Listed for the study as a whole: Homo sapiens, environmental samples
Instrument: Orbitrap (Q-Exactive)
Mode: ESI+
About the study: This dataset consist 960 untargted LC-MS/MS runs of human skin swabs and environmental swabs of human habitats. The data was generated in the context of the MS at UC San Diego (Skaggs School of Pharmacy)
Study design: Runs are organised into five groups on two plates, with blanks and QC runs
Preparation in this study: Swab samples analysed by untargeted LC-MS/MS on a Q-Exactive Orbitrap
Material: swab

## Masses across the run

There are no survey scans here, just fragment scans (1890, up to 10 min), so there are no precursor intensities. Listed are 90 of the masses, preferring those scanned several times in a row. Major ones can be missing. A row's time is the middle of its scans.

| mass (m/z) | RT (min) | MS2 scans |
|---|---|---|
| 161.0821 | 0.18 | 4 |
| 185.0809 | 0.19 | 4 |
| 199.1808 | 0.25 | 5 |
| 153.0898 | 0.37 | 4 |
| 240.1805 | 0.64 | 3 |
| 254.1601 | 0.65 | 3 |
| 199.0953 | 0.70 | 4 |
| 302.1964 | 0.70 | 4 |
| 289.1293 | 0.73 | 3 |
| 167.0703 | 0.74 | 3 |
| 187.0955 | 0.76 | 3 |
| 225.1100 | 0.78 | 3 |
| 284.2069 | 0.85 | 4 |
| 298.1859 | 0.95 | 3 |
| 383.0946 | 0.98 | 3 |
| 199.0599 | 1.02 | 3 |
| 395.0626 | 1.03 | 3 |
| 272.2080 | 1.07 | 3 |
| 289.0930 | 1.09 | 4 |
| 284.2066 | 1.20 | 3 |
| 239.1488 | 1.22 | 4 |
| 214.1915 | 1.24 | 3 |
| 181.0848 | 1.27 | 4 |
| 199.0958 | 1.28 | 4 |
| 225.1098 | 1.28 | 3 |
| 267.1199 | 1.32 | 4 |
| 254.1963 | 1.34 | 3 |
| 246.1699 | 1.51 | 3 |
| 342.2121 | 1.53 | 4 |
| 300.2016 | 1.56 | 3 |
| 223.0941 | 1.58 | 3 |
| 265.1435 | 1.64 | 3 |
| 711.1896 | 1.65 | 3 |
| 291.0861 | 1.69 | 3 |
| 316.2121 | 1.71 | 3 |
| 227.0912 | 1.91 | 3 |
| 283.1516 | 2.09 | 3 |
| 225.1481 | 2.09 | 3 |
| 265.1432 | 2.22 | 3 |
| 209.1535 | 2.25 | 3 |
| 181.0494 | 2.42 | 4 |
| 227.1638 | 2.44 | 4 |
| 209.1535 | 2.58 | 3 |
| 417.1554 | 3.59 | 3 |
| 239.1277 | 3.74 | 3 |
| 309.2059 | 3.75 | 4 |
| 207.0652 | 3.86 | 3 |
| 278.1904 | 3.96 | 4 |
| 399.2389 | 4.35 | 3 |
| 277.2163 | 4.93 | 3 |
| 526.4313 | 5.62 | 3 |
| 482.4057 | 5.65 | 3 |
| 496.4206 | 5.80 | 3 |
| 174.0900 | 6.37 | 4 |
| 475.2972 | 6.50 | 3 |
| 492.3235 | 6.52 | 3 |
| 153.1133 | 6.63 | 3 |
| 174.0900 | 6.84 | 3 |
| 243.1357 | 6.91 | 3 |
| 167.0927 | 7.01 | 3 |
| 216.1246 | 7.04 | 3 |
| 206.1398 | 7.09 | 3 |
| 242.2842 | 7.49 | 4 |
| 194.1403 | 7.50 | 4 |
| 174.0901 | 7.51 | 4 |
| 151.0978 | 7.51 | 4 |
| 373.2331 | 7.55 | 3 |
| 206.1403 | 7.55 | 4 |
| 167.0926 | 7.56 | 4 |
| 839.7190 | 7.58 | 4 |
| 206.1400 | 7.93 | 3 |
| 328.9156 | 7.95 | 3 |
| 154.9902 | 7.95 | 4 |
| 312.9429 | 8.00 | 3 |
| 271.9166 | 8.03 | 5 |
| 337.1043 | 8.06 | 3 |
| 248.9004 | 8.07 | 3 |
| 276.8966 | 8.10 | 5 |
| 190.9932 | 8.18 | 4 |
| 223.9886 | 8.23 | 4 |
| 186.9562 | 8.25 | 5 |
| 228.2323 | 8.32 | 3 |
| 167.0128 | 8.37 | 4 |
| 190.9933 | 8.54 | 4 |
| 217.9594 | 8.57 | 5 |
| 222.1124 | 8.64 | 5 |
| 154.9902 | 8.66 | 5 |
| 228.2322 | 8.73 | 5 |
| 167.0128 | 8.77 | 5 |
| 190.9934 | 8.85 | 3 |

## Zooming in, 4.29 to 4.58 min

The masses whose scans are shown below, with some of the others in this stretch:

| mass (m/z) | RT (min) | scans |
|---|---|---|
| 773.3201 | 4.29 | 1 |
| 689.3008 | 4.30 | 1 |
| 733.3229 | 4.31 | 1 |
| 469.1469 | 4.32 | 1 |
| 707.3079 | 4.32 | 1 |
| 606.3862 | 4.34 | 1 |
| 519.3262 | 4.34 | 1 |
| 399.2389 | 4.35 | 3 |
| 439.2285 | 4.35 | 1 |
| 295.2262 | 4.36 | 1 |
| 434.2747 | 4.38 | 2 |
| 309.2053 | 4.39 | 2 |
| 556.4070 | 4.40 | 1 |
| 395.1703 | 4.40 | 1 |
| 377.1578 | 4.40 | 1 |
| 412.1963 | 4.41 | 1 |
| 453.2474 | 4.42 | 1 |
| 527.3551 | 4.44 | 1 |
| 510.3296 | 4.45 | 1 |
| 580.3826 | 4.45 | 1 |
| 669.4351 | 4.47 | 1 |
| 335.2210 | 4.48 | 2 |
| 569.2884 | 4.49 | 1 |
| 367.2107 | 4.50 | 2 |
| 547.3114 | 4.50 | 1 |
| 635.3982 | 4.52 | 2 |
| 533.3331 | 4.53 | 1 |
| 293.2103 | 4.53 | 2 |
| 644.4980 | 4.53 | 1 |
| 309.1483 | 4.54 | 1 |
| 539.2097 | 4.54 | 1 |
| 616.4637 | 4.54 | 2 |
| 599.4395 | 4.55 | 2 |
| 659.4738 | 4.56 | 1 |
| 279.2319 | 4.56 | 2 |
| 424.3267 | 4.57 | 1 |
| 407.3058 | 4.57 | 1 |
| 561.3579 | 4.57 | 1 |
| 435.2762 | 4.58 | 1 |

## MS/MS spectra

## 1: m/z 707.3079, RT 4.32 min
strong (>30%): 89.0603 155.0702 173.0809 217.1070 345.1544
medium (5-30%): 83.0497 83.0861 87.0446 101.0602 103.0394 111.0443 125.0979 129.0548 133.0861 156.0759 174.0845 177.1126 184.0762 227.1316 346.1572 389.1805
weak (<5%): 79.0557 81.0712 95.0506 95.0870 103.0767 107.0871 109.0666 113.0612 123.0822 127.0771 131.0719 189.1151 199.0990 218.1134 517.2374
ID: Small ions: 129.0548 C6H9O3+, 111.0443 C6H7O2+, 103.0394 C4H7O3+, 101.0602 C5H9O2+, 89.0603 C4H9O2+, 87.0446 C4H7O2+, 83.0861 C6H11+, 83.0497 C5H7O+. Possible markers: 89.0603 (polyethylene glycol unit). Formula candidates: C27H51N2O19+, score 0.24. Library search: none.

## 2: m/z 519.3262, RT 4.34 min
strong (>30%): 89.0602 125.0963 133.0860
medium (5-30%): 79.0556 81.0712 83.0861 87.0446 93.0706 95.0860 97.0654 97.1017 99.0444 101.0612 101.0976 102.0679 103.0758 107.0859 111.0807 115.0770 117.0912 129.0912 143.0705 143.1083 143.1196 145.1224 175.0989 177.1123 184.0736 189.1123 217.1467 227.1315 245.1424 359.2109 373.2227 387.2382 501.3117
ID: Tentative composition C25H47N2O9+. This ion alone may not settle the call. Confidence 0.52.
Peak assignments:
- 83.0861: C6H11+
- 87.0446: C4H7O2+
- 89.0602: C4H9O2+
- 93.0706: C7H9+
- 95.0860: C7H11+
- 97.0654: C6H9O+
- 97.1017: C7H13+
- 99.0444: C5H7O2+
- 103.0758: C5H11O2+
- 107.0859: C8H11+
- 111.0807: C7H11O+
- 117.0912: C6H13O2+
- 125.0963: C8H13O+
- 129.0912: C7H13O2+
- 143.0705: C7H11O3+
- 145.1224: C8H17O2+
- 175.0989: C11H13NO+•
- 177.1123: C8H17O4+
- 189.1123: C9H17O4+
- 217.1467: C14H19NO+•
- 245.1424: C15H19NO2+•
- 373.2227: C19H33O7+
- 387.2382: C20H35O7+

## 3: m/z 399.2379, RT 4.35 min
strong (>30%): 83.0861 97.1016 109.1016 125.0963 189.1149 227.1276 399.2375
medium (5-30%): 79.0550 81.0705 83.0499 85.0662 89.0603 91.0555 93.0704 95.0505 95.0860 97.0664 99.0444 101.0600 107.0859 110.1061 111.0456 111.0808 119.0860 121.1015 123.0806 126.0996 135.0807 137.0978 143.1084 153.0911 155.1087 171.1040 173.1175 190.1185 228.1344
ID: Likely formula C21H34O7 ([M+H]+, ion C21H35O7+). Confidence 0.72.
Peak assignments:
- 79.0550: C6H7+
- 81.0705: C6H9+
- 83.0499: C5H7O+
- 83.0861: C6H11+
- 89.0603: C4H9O2+
- 93.0704: C7H9+
- 95.0860: C7H11+
- 97.1016: C7H13+
- 99.0444: C5H7O2+
- 101.0600: C5H9O2+
- 107.0859: C8H11+
- 109.1016: C8H13+
- 111.0808: C7H11O+
- 119.0860: C9H11+
- 121.1015: C9H13+
- 123.0806: C8H11O+
- 125.0963: C8H13O+
- 135.0807: C9H11O+
- 153.0911: C9H13O2+
- 173.1175: C9H17O3+
- 227.1276: C12H19O4+
- 399.2375: precursor

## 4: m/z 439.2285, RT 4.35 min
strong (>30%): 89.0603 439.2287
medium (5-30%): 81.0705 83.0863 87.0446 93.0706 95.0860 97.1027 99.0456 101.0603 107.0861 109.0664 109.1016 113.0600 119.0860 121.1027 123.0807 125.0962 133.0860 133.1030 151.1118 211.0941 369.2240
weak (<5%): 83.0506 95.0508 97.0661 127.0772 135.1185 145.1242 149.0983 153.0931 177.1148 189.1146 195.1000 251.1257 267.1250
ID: Tentative composition C21H36NaO8+. This scan alone may not settle the call. Confidence 0.58.
Peak assignments:
- 81.0705: C6H9+
- 83.0863: C6H11+
- 87.0446: C4H7O2+
- 89.0603: C4H9O2+
- 93.0706: C7H9+
- 95.0860: C7H11+
- 101.0603: C5H9O2+
- 107.0861: C8H11+
- 109.1016: C8H13+
- 113.0600: C6H9O2+
- 119.0860: C9H11+
- 123.0807: C8H11O+
- 125.0962: C8H13O+
- 151.1118: C10H15O+
- 195.1000: C9H16NaO3+
- 211.0941: C9H16NaO4+
- 251.1257: C12H20NaO4+
- 369.2240: C18H34NaO6+
- 439.2287: precursor

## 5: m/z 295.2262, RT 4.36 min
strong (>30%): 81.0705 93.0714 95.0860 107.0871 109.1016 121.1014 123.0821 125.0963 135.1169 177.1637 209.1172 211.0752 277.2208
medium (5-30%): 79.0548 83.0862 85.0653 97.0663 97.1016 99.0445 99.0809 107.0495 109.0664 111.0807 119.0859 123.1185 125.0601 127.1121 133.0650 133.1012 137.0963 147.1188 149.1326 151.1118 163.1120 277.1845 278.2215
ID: Likely formula C18H30O3 ([M+H]+, ion C18H31O3+). Confidence 0.97.
Peak assignments:
- 79.0548: C6H7+
- 81.0705: C6H9+
- 83.0862: C6H11+
- 85.0653: C5H9O+
- 95.0860: C7H11+
- 97.1016: C7H13+
- 99.0445: C5H7O2+
- 99.0809: C6H11O+
- 107.0495: C7H7O+
- 109.1016: C8H13+
- 111.0807: C7H11O+
- 119.0859: C9H11+
- 121.1014: C9H13+
- 125.0601: C7H9O2+
- 125.0963: C8H13O+
- 127.1121: C8H15O+
- 133.0650: C9H9O+
- 135.1169: C10H15+
- 137.0963: C9H13O+
- 149.1326: C11H17+
- 151.1118: C10H15O+
- 163.1120: C11H15O+
- 177.1637: C13H21+
- 209.1172: C12H17O3+

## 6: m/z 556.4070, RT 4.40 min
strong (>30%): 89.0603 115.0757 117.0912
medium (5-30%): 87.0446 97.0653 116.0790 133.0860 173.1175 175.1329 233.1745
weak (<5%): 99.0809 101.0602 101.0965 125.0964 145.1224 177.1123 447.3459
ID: Likely formula C27H54O10 ([M+NH4]+, ion C27H58NO10+). This scan alone may not settle the call. Confidence 0.86.
Peak assignments:
- 87.0446: C4H7O2+
- 89.0603: C4H9O2+
- 97.0653: C6H9O+
- 99.0809: C6H11O+
- 101.0965: C6H13O+
- 115.0757: C6H11O2+
- 117.0912: C6H13O2+
- 173.1175: C9H17O3+
- 175.1329: C9H19O3+
- 177.1123: C8H17O4+
- 233.1745: C12H25O4+

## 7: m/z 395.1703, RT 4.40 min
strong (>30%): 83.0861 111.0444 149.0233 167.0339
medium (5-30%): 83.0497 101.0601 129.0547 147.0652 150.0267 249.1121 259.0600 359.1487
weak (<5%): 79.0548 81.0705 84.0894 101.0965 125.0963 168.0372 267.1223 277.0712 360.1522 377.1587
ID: Likely formula C20H26O8 ([M+H]+, ion C20H27O8+). Confidence 0.97.
Peak assignments:
- 79.0548: C6H7+
- 81.0705: C6H9+
- 83.0497: C5H7O+
- 83.0861: C6H11+
- 101.0601: C5H9O2+
- 101.0965: C6H13O+
- 111.0444: C6H7O2+
- 125.0963: C8H13O+
- 129.0547: C6H9O3+
- 147.0652: C6H11O4+
- 149.0233: C8H5O3+
- 167.0339: C8H7O4+
- 249.1121: C14H17O4+
- 267.1223: C14H19O5+
- 277.0712: C14H13O6+
- 359.1487: C20H23O6+
- 377.1587: C20H25O7+

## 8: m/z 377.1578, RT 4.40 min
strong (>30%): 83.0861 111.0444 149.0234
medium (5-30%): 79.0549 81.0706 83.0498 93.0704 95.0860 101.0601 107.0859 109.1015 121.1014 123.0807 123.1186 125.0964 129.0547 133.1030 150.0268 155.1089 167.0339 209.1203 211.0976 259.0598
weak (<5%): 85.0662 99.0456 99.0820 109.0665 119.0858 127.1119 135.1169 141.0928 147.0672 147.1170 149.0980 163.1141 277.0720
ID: Tentative composition C20H25O7+. This ion alone may not settle the call. Confidence 0.85.
Peak assignments:
- 79.0549: C6H7+
- 81.0706: C6H9+
- 83.0498: C5H7O+
- 83.0861: C6H11+
- 93.0704: C7H9+
- 95.0860: C7H11+
- 101.0601: C5H9O2+
- 107.0859: C8H11+
- 109.1015: C8H13+
- 111.0444: C6H7O2+
- 121.1014: C9H13+
- 123.0807: C8H11O+
- 125.0964: C8H13O+
- 127.1119: C8H15O+
- 129.0547: C6H9O3+
- 135.1169: C10H15+
- 147.1170: C11H15+
- 149.0234: C8H5O3+
- 167.0339: C8H7O4+
- 211.0976: C11H15O4+
- 259.0598: C14H11O5+
- 277.0720: C14H13O6+

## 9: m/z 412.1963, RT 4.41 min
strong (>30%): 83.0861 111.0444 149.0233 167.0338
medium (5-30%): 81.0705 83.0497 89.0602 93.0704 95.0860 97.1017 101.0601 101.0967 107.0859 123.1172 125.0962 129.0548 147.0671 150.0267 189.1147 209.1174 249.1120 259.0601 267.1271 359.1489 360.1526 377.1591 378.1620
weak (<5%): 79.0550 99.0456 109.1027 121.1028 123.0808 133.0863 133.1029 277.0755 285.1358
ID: Appears at about the same time as scan 7, and the two masses fit one molecule, C20H26O8, as [M+H]+ there and [M+NH4]+ here. So this ion is probably C20H30NO8+.
Peak assignments:
- 79.0550: C6H7+
- 81.0705: C6H9+
- 83.0497: C5H7O+
- 83.0861: C6H11+
- 89.0602: C4H9O2+
- 93.0704: C7H9+
- 95.0860: C7H11+
- 97.1017: C7H13+
- 101.0601: C5H9O2+
- 101.0967: C6H13O+
- 107.0859: C8H11+
- 111.0444: C6H7O2+
- 123.1172: C9H15+
- 125.0962: C8H13O+
- 129.0548: C6H9O3+
- 149.0233: C8H5O3+
- 167.0338: C8H7O4+
- 209.1174: C12H17O3+
- 249.1120: C14H17O4+
- 359.1489: C20H23O6+
- 377.1591: C20H25O7+

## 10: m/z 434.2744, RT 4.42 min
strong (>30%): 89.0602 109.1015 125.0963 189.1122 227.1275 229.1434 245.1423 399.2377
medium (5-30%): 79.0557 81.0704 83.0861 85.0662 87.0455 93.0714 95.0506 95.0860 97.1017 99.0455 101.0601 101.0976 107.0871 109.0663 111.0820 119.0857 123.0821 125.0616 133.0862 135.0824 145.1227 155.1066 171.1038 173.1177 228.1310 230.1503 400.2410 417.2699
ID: Likely formula C21H36O8 ([M+NH4]+, ion C21H40NO8+). Confidence 0.97.
Peak assignments:
- 81.0704: C6H9+
- 83.0861: C6H11+
- 89.0602: C4H9O2+
- 95.0860: C7H11+
- 97.1017: C7H13+
- 101.0601: C5H9O2+
- 109.1015: C8H13+
- 119.0857: C9H11+
- 125.0963: C8H13O+
- 145.1227: C8H17O2+
- 155.1066: C9H15O2+
- 173.1177: C9H17O3+
- 189.1122: C9H17O4+
- 227.1275: C12H19O4+
- 229.1434: C12H21O4+
- 399.2377: C21H35O7+

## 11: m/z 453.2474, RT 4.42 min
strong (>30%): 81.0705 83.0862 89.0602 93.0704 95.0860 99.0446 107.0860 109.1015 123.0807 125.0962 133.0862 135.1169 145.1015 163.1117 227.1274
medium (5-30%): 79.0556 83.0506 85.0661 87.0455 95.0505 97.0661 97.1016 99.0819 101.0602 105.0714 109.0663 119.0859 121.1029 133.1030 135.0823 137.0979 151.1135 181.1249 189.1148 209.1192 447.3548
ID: The ion at 227.1274 would be the monomer if this is a proton-bound dimer. Formula candidates: C24H37O8+, score 0.79. If C24H37O8+: fragment formulas: 227.1274 C12H19O4+, 163.1117 C11H15O+, 145.1015 C11H13+, 135.1169 C10H15+, 125.0962 C8H13O+, 123.0807 C8H11O+, 119.0859 C9H11+, 109.1015 C8H13+, 107.0860 C8H11+, 101.0602 C5H9O2+, 99.0446 C5H7O2+, 97.1016 C7H13+, 95.0860 C7H11+, 93.0704 C7H9+, 89.0602 C4H9O2+, 83.0862 C6H11+, 81.0705 C6H9+. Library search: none.

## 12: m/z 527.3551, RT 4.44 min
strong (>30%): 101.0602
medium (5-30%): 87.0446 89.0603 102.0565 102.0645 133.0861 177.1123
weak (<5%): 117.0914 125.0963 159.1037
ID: Small ions: 101.0602 C5H9O2+, 89.0603 C4H9O2+, 87.0446 C4H7O2+. Possible markers: 89.0603 (polyethylene glycol unit). Formula: undetermined. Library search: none.

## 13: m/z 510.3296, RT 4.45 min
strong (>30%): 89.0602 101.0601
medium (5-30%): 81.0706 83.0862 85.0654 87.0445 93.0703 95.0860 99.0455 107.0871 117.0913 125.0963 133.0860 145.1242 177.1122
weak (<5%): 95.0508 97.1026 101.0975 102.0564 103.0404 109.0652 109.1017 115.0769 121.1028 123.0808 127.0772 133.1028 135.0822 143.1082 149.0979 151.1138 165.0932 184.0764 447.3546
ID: Tentative composition C25H44N5O6+. The call may need more than this one scan. Confidence 0.57.
Peak assignments:
- 81.0706: C6H9+
- 83.0862: C6H11+
- 85.0654: C5H9O+
- 87.0445: C4H7O2+
- 93.0703: C7H9+
- 95.0860: C7H11+
- 101.0601: C5H9O2+
- 109.1017: C8H13+
- 117.0913: C6H13O2+
- 123.0808: C8H11O+
- 125.0963: C8H13O+

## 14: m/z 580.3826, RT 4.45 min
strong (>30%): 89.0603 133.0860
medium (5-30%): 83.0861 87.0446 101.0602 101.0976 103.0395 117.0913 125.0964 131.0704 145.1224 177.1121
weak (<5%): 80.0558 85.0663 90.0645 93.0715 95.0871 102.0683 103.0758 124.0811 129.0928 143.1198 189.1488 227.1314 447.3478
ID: Small ions: 125.0964 C8H13O+, 117.0913 C6H13O2+, 103.0395 C4H7O3+, 101.0602 C5H9O2+, 89.0603 C4H9O2+, 87.0446 C4H7O2+, 83.0861 C6H11+. Possible markers: 89.0603 (polyethylene glycol unit). Formula candidates: C32H54NO8+, score 0.31. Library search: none.

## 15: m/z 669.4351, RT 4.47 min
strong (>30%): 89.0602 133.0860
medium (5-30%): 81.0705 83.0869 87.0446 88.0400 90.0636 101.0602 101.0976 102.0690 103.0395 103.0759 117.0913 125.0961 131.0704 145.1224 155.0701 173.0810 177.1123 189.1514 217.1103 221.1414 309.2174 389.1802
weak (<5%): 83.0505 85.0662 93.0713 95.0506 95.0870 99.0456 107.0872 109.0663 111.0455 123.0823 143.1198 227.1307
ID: Tentative composition C40H61O8+. Confidence 0.60.
Peak assignments:
- 81.0705: C6H9+
- 87.0446: C4H7O2+
- 101.0602: C5H9O2+
- 103.0395: C4H7O3+
- 103.0759: C5H11O2+
- 117.0913: C6H13O2+
- 125.0961: C8H13O+
- 131.0704: C6H11O3+
- 145.1224: C8H17O2+
- 155.0701: C8H11O3+
- 173.0810: C8H13O4+

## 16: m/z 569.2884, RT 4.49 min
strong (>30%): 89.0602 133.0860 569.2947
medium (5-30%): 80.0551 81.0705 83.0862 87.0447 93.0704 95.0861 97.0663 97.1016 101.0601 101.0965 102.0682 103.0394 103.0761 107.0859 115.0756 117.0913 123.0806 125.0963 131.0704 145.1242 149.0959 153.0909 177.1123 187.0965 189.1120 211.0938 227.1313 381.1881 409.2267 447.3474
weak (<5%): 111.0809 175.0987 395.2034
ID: Small ions: 125.0963 C8H13O+, 123.0806 C8H11O+, 117.0913 C6H13O2+, 115.0756 C6H11O2+, 107.0859 C8H11+, 103.0761 C5H11O2+, 103.0394 C4H7O3+, 101.0965 C6H13O+, 101.0601 C5H9O2+, 97.1016 C7H13+, 95.0861 C7H11+, 93.0704 C7H9+, 89.0602 C4H9O2+, 87.0447 C4H7O2+, 83.0862 C6H11+, 81.0705 C6H9+. Possible markers: 89.0602 (polyethylene glycol unit). Formula: undetermined. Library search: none.

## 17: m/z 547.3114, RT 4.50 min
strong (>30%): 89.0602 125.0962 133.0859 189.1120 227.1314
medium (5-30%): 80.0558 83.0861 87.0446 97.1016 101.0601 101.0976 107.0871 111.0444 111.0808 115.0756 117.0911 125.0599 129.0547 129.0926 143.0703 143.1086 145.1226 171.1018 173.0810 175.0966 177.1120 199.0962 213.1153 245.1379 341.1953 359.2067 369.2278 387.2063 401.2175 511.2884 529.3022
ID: Tentative composition C27H47O11+.
Peak assignments:
- 83.0861: C6H11+
- 87.0446: C4H7O2+
- 89.0602: C4H9O2+
- 97.1016: C7H13+
- 101.0601: C5H9O2+
- 111.0444: C6H7O2+
- 111.0808: C7H11O+
- 115.0756: C6H11O2+
- 117.0911: C6H13O2+
- 125.0599: C7H9O2+
- 125.0962: C8H13O+
- 129.0547: C6H9O3+
- 143.0703: C7H11O3+
- 145.1226: C8H17O2+
- 171.1018: C9H15O3+
- 173.0810: C8H13O4+
- 175.0966: C8H15O4+
- 177.1120: C8H17O4+
- 189.1120: C9H17O4+
- 199.0962: C10H15O4+
- 245.1379: C12H21O5+
- 341.1953: C18H29O6+
- 359.2067: C18H31O7+
- 369.2278: C20H33O6+
- 401.2175: C20H33O8+
- 529.3022: C27H45O10+

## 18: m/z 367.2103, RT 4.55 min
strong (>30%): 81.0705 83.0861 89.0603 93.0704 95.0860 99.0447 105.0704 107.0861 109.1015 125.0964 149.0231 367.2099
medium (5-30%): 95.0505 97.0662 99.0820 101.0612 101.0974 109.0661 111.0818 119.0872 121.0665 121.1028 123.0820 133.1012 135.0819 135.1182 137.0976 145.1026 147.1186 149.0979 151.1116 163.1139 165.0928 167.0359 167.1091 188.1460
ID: Ion formula C20H31O6+; adduct and structure open. This scan alone may not settle the call.

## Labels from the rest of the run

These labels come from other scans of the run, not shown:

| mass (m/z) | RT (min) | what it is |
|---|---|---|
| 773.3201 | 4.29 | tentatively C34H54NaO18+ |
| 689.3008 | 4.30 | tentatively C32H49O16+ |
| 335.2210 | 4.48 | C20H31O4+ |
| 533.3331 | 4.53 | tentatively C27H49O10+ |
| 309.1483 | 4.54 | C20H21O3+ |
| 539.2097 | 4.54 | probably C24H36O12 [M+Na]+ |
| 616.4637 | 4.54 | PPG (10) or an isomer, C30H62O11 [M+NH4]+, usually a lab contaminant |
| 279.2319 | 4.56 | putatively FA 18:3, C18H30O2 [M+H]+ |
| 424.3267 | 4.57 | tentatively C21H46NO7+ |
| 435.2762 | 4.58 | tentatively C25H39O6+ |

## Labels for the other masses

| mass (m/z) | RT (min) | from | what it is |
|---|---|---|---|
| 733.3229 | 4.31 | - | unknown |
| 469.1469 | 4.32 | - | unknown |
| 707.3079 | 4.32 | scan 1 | unknown |
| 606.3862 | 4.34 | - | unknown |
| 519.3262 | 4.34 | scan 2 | tentatively C25H47N2O9+ |
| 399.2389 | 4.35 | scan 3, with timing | probably [M+H-H2O]+ of the molecule that gives 434.2747 (C21H36O8) |
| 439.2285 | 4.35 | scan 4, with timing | probably [M+Na]+ of the molecule that gives 434.2747 (C21H36O8) |
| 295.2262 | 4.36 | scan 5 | probably C18H30O3 [M+H]+ |
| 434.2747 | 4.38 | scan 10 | probably C21H36O8 [M+NH4]+ |
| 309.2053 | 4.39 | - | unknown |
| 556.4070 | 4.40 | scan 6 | probably C27H54O10 [M+NH4]+ |
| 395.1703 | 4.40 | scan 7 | probably C20H26O8 [M+H]+ |
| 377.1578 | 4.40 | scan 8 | tentatively C20H25O7+ |
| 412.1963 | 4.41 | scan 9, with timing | probably [M+NH4]+ of the molecule that gives 395.1703 (C20H26O8) |
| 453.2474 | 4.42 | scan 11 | unknown |
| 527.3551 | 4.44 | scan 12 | unknown |
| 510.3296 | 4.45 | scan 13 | tentatively C25H44N5O6+ |
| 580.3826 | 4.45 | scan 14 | unknown |
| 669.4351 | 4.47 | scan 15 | tentatively C40H61O8+ |
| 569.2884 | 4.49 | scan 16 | unknown |
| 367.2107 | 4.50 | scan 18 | probably C20H31O6+ |
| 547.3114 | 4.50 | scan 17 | tentatively C27H47O11+ |
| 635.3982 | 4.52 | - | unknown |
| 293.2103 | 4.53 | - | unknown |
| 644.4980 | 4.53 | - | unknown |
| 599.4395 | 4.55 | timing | probably [M+H]+ of the molecule that gives 616.4637 (PPG (10) or an isomer), usually a lab contaminant |
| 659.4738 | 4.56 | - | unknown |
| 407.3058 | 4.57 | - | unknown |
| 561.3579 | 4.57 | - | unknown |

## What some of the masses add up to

- At 4.38 min, 3 masses probably come from one molecule, C21H36O8: 434.2747 [M+NH4]+, 439.2285 [M+Na]+ and 399.2389 [M+H-H2O]+.
- At 4.40 min, 2 masses probably come from one molecule, C20H26O8: 395.1703 [M+H]+ and 412.1963 [M+NH4]+.
- At 4.54 min, 2 masses probably come from one molecule, PPG (10) or an isomer (C30H62O11), usually a lab contaminant: 616.4637 [M+NH4]+ and 599.4395 [M+H]+.